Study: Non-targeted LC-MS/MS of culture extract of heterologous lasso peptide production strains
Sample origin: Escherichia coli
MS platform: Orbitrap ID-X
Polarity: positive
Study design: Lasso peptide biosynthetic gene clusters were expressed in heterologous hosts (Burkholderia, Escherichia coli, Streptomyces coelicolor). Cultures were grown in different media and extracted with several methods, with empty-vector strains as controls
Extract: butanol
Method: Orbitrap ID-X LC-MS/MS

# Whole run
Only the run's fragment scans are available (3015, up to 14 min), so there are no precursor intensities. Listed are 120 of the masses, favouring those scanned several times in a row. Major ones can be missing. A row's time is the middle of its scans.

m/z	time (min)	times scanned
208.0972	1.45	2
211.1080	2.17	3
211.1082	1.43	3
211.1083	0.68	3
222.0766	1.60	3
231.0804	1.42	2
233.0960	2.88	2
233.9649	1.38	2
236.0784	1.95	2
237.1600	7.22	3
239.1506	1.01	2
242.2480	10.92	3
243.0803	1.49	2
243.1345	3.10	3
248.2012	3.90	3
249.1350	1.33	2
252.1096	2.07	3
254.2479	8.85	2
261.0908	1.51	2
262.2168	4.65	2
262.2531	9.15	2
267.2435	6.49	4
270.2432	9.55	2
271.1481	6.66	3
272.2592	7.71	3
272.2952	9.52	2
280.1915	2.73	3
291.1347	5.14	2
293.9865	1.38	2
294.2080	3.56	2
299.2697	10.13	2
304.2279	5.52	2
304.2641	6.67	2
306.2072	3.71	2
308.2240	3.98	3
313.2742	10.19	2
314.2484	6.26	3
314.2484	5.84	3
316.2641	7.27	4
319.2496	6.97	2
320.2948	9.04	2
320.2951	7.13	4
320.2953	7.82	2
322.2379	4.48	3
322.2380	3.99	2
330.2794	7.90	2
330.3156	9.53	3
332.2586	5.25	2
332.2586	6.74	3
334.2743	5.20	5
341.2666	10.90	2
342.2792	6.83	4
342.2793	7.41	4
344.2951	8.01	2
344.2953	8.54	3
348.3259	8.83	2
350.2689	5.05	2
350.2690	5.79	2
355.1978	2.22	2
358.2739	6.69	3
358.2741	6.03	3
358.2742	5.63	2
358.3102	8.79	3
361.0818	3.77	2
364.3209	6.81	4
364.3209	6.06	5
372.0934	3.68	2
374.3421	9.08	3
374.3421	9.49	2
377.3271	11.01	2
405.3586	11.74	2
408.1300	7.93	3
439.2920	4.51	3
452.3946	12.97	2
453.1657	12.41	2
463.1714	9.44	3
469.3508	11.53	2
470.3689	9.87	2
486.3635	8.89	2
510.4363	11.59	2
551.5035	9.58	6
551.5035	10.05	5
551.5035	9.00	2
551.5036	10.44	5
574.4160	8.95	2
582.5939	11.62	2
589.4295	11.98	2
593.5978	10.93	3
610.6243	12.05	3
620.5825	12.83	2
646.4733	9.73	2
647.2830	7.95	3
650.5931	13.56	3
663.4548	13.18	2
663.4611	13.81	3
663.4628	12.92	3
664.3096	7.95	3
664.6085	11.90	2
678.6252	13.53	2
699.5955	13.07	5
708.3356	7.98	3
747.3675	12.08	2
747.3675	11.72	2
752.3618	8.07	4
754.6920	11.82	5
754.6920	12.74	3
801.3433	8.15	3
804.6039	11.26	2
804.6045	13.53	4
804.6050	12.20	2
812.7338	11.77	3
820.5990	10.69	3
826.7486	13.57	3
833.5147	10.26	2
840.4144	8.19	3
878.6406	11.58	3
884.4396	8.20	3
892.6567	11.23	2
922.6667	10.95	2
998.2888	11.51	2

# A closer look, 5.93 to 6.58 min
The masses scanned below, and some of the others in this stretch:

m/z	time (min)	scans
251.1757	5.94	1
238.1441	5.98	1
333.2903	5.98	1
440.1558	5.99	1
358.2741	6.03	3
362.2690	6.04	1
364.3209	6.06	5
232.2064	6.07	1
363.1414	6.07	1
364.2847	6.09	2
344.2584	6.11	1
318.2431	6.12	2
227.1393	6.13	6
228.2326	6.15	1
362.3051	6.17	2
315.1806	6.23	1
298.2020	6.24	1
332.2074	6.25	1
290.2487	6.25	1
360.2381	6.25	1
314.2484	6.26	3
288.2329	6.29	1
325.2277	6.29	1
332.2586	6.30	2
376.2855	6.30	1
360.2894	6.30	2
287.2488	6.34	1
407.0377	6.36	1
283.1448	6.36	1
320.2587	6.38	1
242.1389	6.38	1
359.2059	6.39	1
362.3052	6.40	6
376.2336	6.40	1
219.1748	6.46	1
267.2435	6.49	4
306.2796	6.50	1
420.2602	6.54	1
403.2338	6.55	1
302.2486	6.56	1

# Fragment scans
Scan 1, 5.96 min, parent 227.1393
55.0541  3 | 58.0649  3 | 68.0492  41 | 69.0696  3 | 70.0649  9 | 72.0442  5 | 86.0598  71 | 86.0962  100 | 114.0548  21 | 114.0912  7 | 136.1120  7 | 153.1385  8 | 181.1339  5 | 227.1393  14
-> Level 3: C11H18N2O3 | [M+H]+ | cyclo(L-Leu-L-4-Hyp) or isomer | CC(C)CC1NC(=O)C2CC(O)CN2C1=O.
Fragment ions:
58.0649 C3H8N+ (C8H11NO3 lost)
68.0492 C4H6N+ (C7H13NO3 lost)
69.0696 C5H9+ (C6H10N2O3 lost)
70.0649 C4H8N+ (C7H11NO3 lost)
72.0442 C3H6NO+ (C8H13NO2 lost)
86.0598 C4H8NO+ (C7H11NO2 lost)
86.0962 C5H12N+ (C6H7NO3 lost)
114.0548 C5H8NO2+ (C6H11NO lost)
114.0912 C6H12NO+ (C5H7NO2 lost)
136.1120 C9H14N+ (C2H5NO3 lost)
153.1385 C9H17N2+ (C2H2O3 lost)
181.1339 C10H17N2O+ (CH2O2 lost)
227.1393 precursor

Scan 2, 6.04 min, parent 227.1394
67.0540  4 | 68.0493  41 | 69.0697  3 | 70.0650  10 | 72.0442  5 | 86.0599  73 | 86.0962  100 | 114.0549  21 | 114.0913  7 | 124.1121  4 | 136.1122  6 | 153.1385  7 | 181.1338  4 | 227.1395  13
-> Formula C11H18N2O3, ion [M+H]+. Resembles cyclo(L-Leu-L-4-Hyp) (CC(C)CC1NC(=O)C2CC(O)CN2C1=O) but not peak for peak; possibly an isomer.
Fragment ions:
67.0540 C5H7+ (C6H12N2O3 lost)
68.0493 C4H6N+ (C7H13NO3 lost)
69.0697 C5H9+ (C6H10N2O3 lost)
70.0650 C4H8N+ (C7H11NO3 lost)
72.0442 C3H6NO+ (C8H13NO2 lost)
86.0599 C4H8NO+ (C7H11NO2 lost)
86.0962 C5H12N+ (C6H7NO3 lost)
114.0549 C5H8NO2+ (C6H11NO lost)
114.0913 C6H12NO+ (C5H7NO2 lost)
124.1121 C8H14N+ (C3H5NO3 lost)
136.1122 C9H14N+ (C2H5NO3 lost)
153.1385 C9H17N2+ (C2H2O3 lost)
181.1338 C10H17N2O+ (CH2O2 lost)
227.1395 precursor

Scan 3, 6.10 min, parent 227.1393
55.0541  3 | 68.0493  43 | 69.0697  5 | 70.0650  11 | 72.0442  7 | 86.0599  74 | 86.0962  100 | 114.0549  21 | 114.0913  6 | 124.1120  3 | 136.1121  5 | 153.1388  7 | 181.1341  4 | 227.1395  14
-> Tentative: cyclo(L-Leu-L-4-Hyp) (C11H18N2O3, [M+H]+), CC(C)CC1NC(=O)C2CC(O)CN2C1=O, or a close isomer.
Fragment ions:
68.0493 C4H6N+ (C7H13NO3 lost)
69.0697 C5H9+ (C6H10N2O3 lost)
70.0650 C4H8N+ (C7H11NO3 lost)
72.0442 C3H6NO+ (C8H13NO2 lost)
86.0599 C4H8NO+ (C7H11NO2 lost)
86.0962 C5H12N+ (C6H7NO3 lost)
114.0549 C5H8NO2+ (C6H11NO lost)
114.0913 C6H12NO+ (C5H7NO2 lost)
124.1120 C8H14N+ (C3H5NO3 lost)
136.1121 C9H14N+ (C2H5NO3 lost)
153.1388 C9H17N2+ (C2H2O3 lost)
181.1341 C10H17N2O+ (CH2O2 lost)
227.1395 precursor

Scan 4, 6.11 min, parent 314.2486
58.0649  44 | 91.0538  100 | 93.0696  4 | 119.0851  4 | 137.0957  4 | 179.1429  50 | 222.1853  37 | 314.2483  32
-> The ion is C21H32NO+. Estimated probability 0.99.
Fragment ions:
58.0649 C3H8N+
91.0538 C7H7+
137.0957 C9H13O+ (C12H19N lost)
179.1429 C12H19O+ (C9H13N lost)
222.1853 C14H24NO+ (C7H8 lost)
314.2483 precursor

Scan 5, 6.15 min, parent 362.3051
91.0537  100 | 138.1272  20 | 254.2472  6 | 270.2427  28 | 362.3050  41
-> Likely C[N+](C)(CCCCCCCCCCCCCC(=O)O)Cc1ccccc1 or a close isomer (C23H40NO2, [M]+). Estimated probability 0.79.
Fragment ions:
91.0537 C7H7+
138.1272 C9H16N+
254.2472 C16H32NO+ (C7H8O lost)
270.2427 C16H32NO2+ (C7H8 lost)
362.3050 precursor

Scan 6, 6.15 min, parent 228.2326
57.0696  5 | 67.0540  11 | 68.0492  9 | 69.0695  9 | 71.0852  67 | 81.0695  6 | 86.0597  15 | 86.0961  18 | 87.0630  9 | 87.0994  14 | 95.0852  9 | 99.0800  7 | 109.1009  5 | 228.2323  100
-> C14H30NO+; most likely C14H29NO as [M+H]+. No structure assigned. Estimated probability 0.73.
Fragment ions:
57.0696 C4H9+ (C10H21NO lost)
67.0540 C5H7+
68.0492 C4H6N+
69.0695 C5H9+ (C9H21NO lost)
71.0852 C5H11+ (C9H19NO lost)
81.0695 C6H9+
86.0597 C4H8NO+ (C10H22 lost)
86.0961 C5H12N+ (C9H18O lost)
95.0852 C7H11+
99.0800 C6H11O+ (C8H19N lost)
109.1009 C8H13+
228.2323 precursor

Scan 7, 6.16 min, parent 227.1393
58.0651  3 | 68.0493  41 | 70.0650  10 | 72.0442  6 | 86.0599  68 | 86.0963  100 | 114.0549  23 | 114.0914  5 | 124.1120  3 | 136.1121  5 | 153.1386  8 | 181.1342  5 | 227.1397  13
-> [M+H]+ of C11H18N2O3. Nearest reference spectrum cyclo(L-Leu-L-4-Hyp), CC(C)CC1NC(=O)C2CC(O)CN2C1=O; the fit is partial, so an isomer is as likely.
Fragment ions:
58.0651 C3H8N+ (C8H11NO3 lost)
68.0493 C4H6N+ (C7H13NO3 lost)
70.0650 C4H8N+ (C7H11NO3 lost)
72.0442 C3H6NO+ (C8H13NO2 lost)
86.0599 C4H8NO+ (C7H11NO2 lost)
86.0963 C5H12N+ (C6H7NO3 lost)
114.0549 C5H8NO2+ (C6H11NO lost)
114.0914 C6H12NO+ (C5H7NO2 lost)
124.1120 C8H14N+ (C3H5NO3 lost)
136.1121 C9H14N+ (C2H5NO3 lost)
153.1386 C9H17N2+ (C2H2O3 lost)
181.1342 C10H17N2O+ (CH2O2 lost)
227.1397 precursor

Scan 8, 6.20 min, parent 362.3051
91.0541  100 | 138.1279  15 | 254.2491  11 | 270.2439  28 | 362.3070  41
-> Likely C[N+](C)(CCCCCCCCCCCCCC(=O)O)Cc1ccccc1 or a close isomer (C23H40NO2, [M]+). Estimated probability 0.80.
Fragment ions:
91.0541 C7H7+
138.1279 C9H16N+
362.3070 precursor

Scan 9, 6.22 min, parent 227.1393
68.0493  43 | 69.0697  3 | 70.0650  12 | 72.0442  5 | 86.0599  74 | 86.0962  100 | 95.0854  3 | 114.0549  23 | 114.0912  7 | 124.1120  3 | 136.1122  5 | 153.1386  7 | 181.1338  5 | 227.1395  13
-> Formula C11H18N2O3, ion [M+H]+. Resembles cyclo(L-Leu-L-4-Hyp) (C1(=O)NC(CC(C)C)C(=O)N2CC(O)CC12) but not peak for peak; possibly an isomer.
Fragment ions:
68.0493 C4H6N+ (C7H13NO3 lost)
69.0697 C5H9+ (C6H10N2O3 lost)
70.0650 C4H8N+ (C7H11NO3 lost)
72.0442 C3H6NO+ (C8H13NO2 lost)
86.0599 C4H8NO+ (C7H11NO2 lost)
86.0962 C5H12N+ (C6H7NO3 lost)
114.0549 C5H8NO2+ (C6H11NO lost)
114.0912 C6H12NO+ (C5H7NO2 lost)
124.1120 C8H14N+ (C3H5NO3 lost)
136.1122 C9H14N+ (C2H5NO3 lost)
153.1386 C9H17N2+ (C2H2O3 lost)
181.1338 C10H17N2O+ (CH2O2 lost)
227.1395 precursor

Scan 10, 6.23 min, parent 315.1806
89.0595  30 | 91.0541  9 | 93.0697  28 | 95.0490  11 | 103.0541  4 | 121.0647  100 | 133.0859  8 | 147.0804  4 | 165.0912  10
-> The ion is C16H27O6+. Estimated probability 1.00. Class: Phenol ethers.
Fragment ions:
89.0595 C4H9O2+
91.0541 C7H7+
93.0697 C7H9+
95.0490 C6H7O+
103.0541 C8H7+
121.0647 C8H9O+ (C8H18O5 lost)
133.0859 C6H13O3+ (C10H14O3 lost)
165.0912 C10H13O2+ (C6H14O4 lost)

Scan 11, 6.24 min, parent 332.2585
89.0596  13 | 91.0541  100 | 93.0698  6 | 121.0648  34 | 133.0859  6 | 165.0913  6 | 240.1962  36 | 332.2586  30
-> C21H34NO2+; most likely C21H34NO2 as [M]+. No structure assigned. Estimated probability 0.75.
Fragment ions:
91.0541 C7H7+
93.0698 C7H9+
121.0648 C8H9O+
165.0913 C10H13O2+ (C11H21N lost)
240.1962 C14H26NO2+ (C7H8 lost)
332.2586 precursor

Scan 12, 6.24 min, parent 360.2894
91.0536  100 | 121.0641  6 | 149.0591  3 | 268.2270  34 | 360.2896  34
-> The ion is C23H38NO2+. Estimated probability 1.00. Class: Benzene and substituted derivatives.
Fragment ions:
91.0536 C7H7+
121.0641 C8H9O+
268.2270 C16H30NO2+ (C7H8 lost)
360.2896 precursor

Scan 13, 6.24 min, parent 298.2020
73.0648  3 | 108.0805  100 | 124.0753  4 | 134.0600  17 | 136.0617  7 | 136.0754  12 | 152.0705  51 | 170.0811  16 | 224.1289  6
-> The ion is C16H28NO4+. Estimated probability 0.99.
Fragment ions:
108.0805 C7H10N+ (C9H18O4 lost)
134.0600 C8H8NO+
136.0754 C8H10NO+ (C8H18O3 lost)
152.0705 C8H10NO2+ (C8H18O2 lost)
170.0811 C8H12NO3+ (C8H16O lost)

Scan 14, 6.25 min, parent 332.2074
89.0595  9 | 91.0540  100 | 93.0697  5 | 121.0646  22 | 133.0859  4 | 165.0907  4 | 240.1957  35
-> The ion is C16H30NO6+. Estimated probability 0.92.
Fragment ions:
89.0595 C4H9O2+
91.0540 C7H7+
93.0697 C7H9+
121.0646 C8H9O+
165.0907 C10H13O2+
240.1957 C14H26NO2+ (C2H4O4 lost)

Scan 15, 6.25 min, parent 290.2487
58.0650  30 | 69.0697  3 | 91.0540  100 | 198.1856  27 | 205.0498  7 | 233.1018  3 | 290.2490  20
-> C19H32NO+; most likely C19H32NO as [M]+. No structure assigned. Estimated probability 0.86. Class: Benzene and substituted derivatives.
Fragment ions:
58.0650 C3H8N+
91.0540 C7H7+ (C12H25NO lost)
198.1856 C12H24NO+ (C7H8 lost)
290.2490 precursor
Chance of each structure for C19H32NO [M]+:
CC(=O)CCCCCCCC[N+](C)(C)Cc1ccccc1 (in silico) (23%)
other (77%)

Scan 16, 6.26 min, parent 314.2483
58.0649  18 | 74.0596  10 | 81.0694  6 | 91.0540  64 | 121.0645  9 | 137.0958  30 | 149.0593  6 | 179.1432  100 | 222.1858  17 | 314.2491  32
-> The ion is C21H32NO+. Estimated probability 1.00.
Fragment ions:
58.0649 C3H8N+
74.0596 C3H8NO+
81.0694 C6H9+
91.0540 C7H7+
121.0645 C8H9O+ (C13H23N lost)
137.0958 C9H13O+ (C12H19N lost)
179.1432 C12H19O+ (C9H13N lost)
222.1858 C14H24NO+ (C7H8 lost)
314.2491 precursor
Chance of each structure for C21H32NO [M]+:
CC12CCC(C(CC[N+](C)(C)Cc3ccccc3)C1=O)C2(C)C (13%)
other (87%)

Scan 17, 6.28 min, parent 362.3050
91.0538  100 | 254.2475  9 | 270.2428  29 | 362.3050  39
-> Likely C[N+](C)(CCCCCCCCCCCCCC(=O)O)Cc1ccccc1 or a close isomer (C23H40NO2, [M]+). Estimated probability 0.80.
Fragment ions:
91.0538 C7H7+
254.2475 C16H32NO+ (C7H8O lost)
270.2428 C16H32NO2+ (C7H8 lost)
362.3050 precursor

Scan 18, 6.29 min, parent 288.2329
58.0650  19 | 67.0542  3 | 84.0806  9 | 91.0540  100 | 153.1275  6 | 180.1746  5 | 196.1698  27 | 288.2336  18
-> The ion is C19H30NO+. Estimated probability 1.00.
Fragment ions:
58.0650 C3H8N+
84.0806 C5H10N+
91.0540 C7H7+ (C12H23NO lost)
153.1275 C10H17O+ (C9H13N lost)
180.1746 C12H22N+ (C7H8O lost)
196.1698 C12H22NO+ (C7H8 lost)
288.2336 precursor

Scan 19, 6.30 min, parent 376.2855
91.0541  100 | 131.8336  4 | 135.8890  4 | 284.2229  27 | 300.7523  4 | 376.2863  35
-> The ion is C23H38NO3+. Estimated probability 1.00.
Fragment ions:
91.0541 C7H7+
376.2863 precursor

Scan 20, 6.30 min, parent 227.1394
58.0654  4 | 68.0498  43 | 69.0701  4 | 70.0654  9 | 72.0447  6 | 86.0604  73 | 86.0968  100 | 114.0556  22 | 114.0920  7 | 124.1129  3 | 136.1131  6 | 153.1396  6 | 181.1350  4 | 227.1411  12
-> Formula C11H18N2O3, ion [M+H]+. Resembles cyclo(L-Leu-L-4-Hyp) (CC(C)CC1NC(=O)C2CC(O)CN2C1=O) but not peak for peak; possibly an isomer.
Fragment ions:
58.0654 C3H8N+ (C8H11NO3 lost)
68.0498 C4H6N+ (C7H13NO3 lost)
69.0701 C5H9+ (C6H10N2O3 lost)
70.0654 C4H8N+ (C7H11NO3 lost)
72.0447 C3H6NO+ (C8H13NO2 lost)
86.0604 C4H8NO+ (C7H11NO2 lost)
86.0968 C5H12N+ (C6H7NO3 lost)
114.0556 C5H8NO2+ (C6H11NO lost)
114.0920 C6H12NO+ (C5H7NO2 lost)
124.1129 C8H14N+ (C3H5NO3 lost)
227.1411 precursor

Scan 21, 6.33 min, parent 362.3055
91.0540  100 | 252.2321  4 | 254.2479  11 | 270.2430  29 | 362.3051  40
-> The ion is C23H40NO2+. Estimated probability 1.00.
Fragment ions:
91.0540 C7H7+
254.2479 C16H32NO+ (C7H8O lost)
270.2430 C16H32NO2+ (C7H8 lost)
362.3051 precursor

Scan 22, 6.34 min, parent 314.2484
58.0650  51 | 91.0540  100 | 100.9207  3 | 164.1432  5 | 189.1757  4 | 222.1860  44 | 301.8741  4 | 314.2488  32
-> The ion is C21H32NO+. Estimated probability 0.99.
Fragment ions:
58.0650 C3H8N+
91.0540 C7H7+
164.1432 C11H18N+ (C10H14O lost)
314.2488 precursor

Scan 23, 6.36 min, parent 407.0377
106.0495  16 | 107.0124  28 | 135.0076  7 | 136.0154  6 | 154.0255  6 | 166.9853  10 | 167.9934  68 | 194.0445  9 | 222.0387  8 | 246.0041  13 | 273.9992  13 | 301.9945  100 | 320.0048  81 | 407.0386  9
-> Fragments with one fitting formula: 106.0495 C3H8NO3+. Ranked ion formulas (unconfirmed): C17H15N2O6S2+ 0.13.

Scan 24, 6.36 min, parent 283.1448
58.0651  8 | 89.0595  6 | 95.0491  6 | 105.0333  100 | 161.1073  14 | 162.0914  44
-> C17H19N2O2+; most likely C17H18N2O2 as [M+H]+. No structure assigned. Estimated probability 0.98.
Fragment ions:
58.0651 C3H8N+
95.0491 C6H7O+ (C11H12N2O lost)
105.0333 C7H5O+ (C10H14N2O lost)
161.1073 C10H13N2+ (C7H6O2 lost)
162.0914 C10H12NO+ (C7H7NO lost)
Chance of each structure for C17H18N2O2 [M+H]+:
N-(3-benzamidopropyl)benzamide, O=C(NCCCNC(=O)c1ccccc1)c1ccccc1 (15%)
other (85%)

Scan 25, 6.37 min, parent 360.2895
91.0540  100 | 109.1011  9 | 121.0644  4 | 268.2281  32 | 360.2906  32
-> The ion is C23H38NO2+. Estimated probability 1.00. Class: Benzene and substituted derivatives.
Fragment ions:
91.0540 C7H7+
109.1011 C8H13+
121.0644 C8H9O+
360.2906 precursor

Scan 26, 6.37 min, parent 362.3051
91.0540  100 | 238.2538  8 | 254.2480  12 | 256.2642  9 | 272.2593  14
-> The ion is C23H40NO2+. Estimated probability 0.99.
Fragment ions:
91.0540 C7H7+
254.2480 C16H32NO+ (C7H8O lost)
256.2642 C16H34NO+ (C7H6O lost)
Chance of each structure for C23H40NO2 [M]+:
C[N+](C)(CCCCCCCCCCCCCC(=O)O)Cc1ccccc1 (26%)
other (74%)

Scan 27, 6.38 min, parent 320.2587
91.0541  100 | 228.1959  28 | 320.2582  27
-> C20H34NO2+; most likely C20H34NO2 as [M]+. No structure assigned. Estimated probability 0.94.
Fragment ions:
91.0541 C7H7+
228.1959 C13H26NO2+ (C7H8 lost)
320.2582 precursor
Chance of each structure for C20H34NO2 [M]+:
C[N+](C)(CCCCCCCCCCC(=O)O)Cc1ccccc1 (in silico) (17%)
other (83%)

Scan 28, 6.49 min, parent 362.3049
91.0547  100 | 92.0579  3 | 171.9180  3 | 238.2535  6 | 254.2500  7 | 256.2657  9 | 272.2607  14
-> Likely C[N+](C)(CCCCCCCCCCCCCC(=O)O)Cc1ccccc1 or a close isomer (C23H40NO2, [M]+). A better scan would help confirm this. Estimated probability 0.74.
Fragment ions:
91.0547 C7H7+
238.2535 C16H32N+ (C7H8O2 lost)

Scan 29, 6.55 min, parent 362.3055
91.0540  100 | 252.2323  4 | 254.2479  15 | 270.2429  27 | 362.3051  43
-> The ion is C23H40NO2+. Estimated probability 1.00.
Fragment ions:
91.0540 C7H7+
254.2479 C16H32NO+ (C7H8O lost)
270.2429 C16H32NO2+ (C7H8 lost)
362.3051 precursor

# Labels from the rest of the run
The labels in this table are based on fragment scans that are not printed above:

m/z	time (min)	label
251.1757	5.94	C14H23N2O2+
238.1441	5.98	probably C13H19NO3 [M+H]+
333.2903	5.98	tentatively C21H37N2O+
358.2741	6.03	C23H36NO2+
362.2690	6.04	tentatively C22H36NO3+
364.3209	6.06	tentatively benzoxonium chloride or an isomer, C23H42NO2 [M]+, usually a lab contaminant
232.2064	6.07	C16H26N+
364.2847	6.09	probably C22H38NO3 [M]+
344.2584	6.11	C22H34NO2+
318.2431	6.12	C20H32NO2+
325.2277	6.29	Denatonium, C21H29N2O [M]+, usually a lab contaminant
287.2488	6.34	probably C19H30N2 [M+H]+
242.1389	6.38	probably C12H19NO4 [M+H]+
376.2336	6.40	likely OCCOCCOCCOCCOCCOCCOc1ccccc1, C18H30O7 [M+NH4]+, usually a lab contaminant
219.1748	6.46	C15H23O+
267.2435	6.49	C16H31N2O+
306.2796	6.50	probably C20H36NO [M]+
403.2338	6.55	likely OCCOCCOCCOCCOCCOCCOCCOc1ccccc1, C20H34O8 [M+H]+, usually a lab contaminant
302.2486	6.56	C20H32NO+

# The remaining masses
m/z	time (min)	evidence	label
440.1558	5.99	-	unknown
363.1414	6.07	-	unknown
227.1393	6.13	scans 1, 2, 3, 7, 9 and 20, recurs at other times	tentatively cyclo(L-Leu-L-4-Hyp) or an isomer, C11H18N2O3 [M+H]+ (perhaps background, or a peak's tail)
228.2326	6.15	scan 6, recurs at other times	probably C14H29NO [M+H]+ (perhaps background, or a peak's tail)
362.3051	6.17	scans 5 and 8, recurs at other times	likely C[N+](C)(CCCCCCCCCCCCCC(=O)O)Cc1ccccc1 or an isomer, C23H40NO2 [M]+ (perhaps background, or a peak's tail)
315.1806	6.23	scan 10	C16H27O6+
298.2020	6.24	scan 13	C16H28NO4+
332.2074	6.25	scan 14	C16H30NO6+, in a PEG-type series, so probably a contaminant
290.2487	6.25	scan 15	probably C19H32NO [M]+
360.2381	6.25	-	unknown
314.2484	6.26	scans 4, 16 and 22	C21H32NO+
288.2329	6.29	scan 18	C19H30NO+
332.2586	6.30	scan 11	probably C21H34NO2 [M]+
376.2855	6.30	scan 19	C23H38NO3+
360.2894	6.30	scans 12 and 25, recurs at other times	C23H38NO2+ (perhaps background, or a peak's tail)
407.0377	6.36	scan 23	unknown
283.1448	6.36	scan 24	probably C17H18N2O2 [M+H]+
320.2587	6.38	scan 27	probably C20H34NO2 [M]+
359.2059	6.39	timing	probably [M+H]+ of the molecule that gives 376.2336 (likely OCCOCCOCCOCCOCCOCCOc1ccccc1), usually a lab contaminant
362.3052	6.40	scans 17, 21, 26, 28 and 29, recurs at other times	likely C[N+](C)(CCCCCCCCCCCCCC(=O)O)Cc1ccccc1 or an isomer, C23H40NO2 [M]+ (perhaps background, or a peak's tail)
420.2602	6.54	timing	probably [M+NH4]+ of the molecule that gives 403.2338 (likely OCCOCCOCCOCCOCCOCCOCCOc1ccccc1), usually a lab contaminant

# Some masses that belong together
- At 6.40 min, 2 masses probably come from one molecule, likely OCCOCCOCCOCCOCCOCCOc1ccccc1 (C18H30O7), usually a lab contaminant: 376.2336 [M+NH4]+ and 359.2059 [M+H]+.
- At 6.55 min, 2 masses probably come from one molecule, likely OCCOCCOCCOCCOCCOCCOCCOc1ccccc1 (C20H34O8), usually a lab contaminant: 403.2338 [M+H]+ and 420.2602 [M+NH4]+.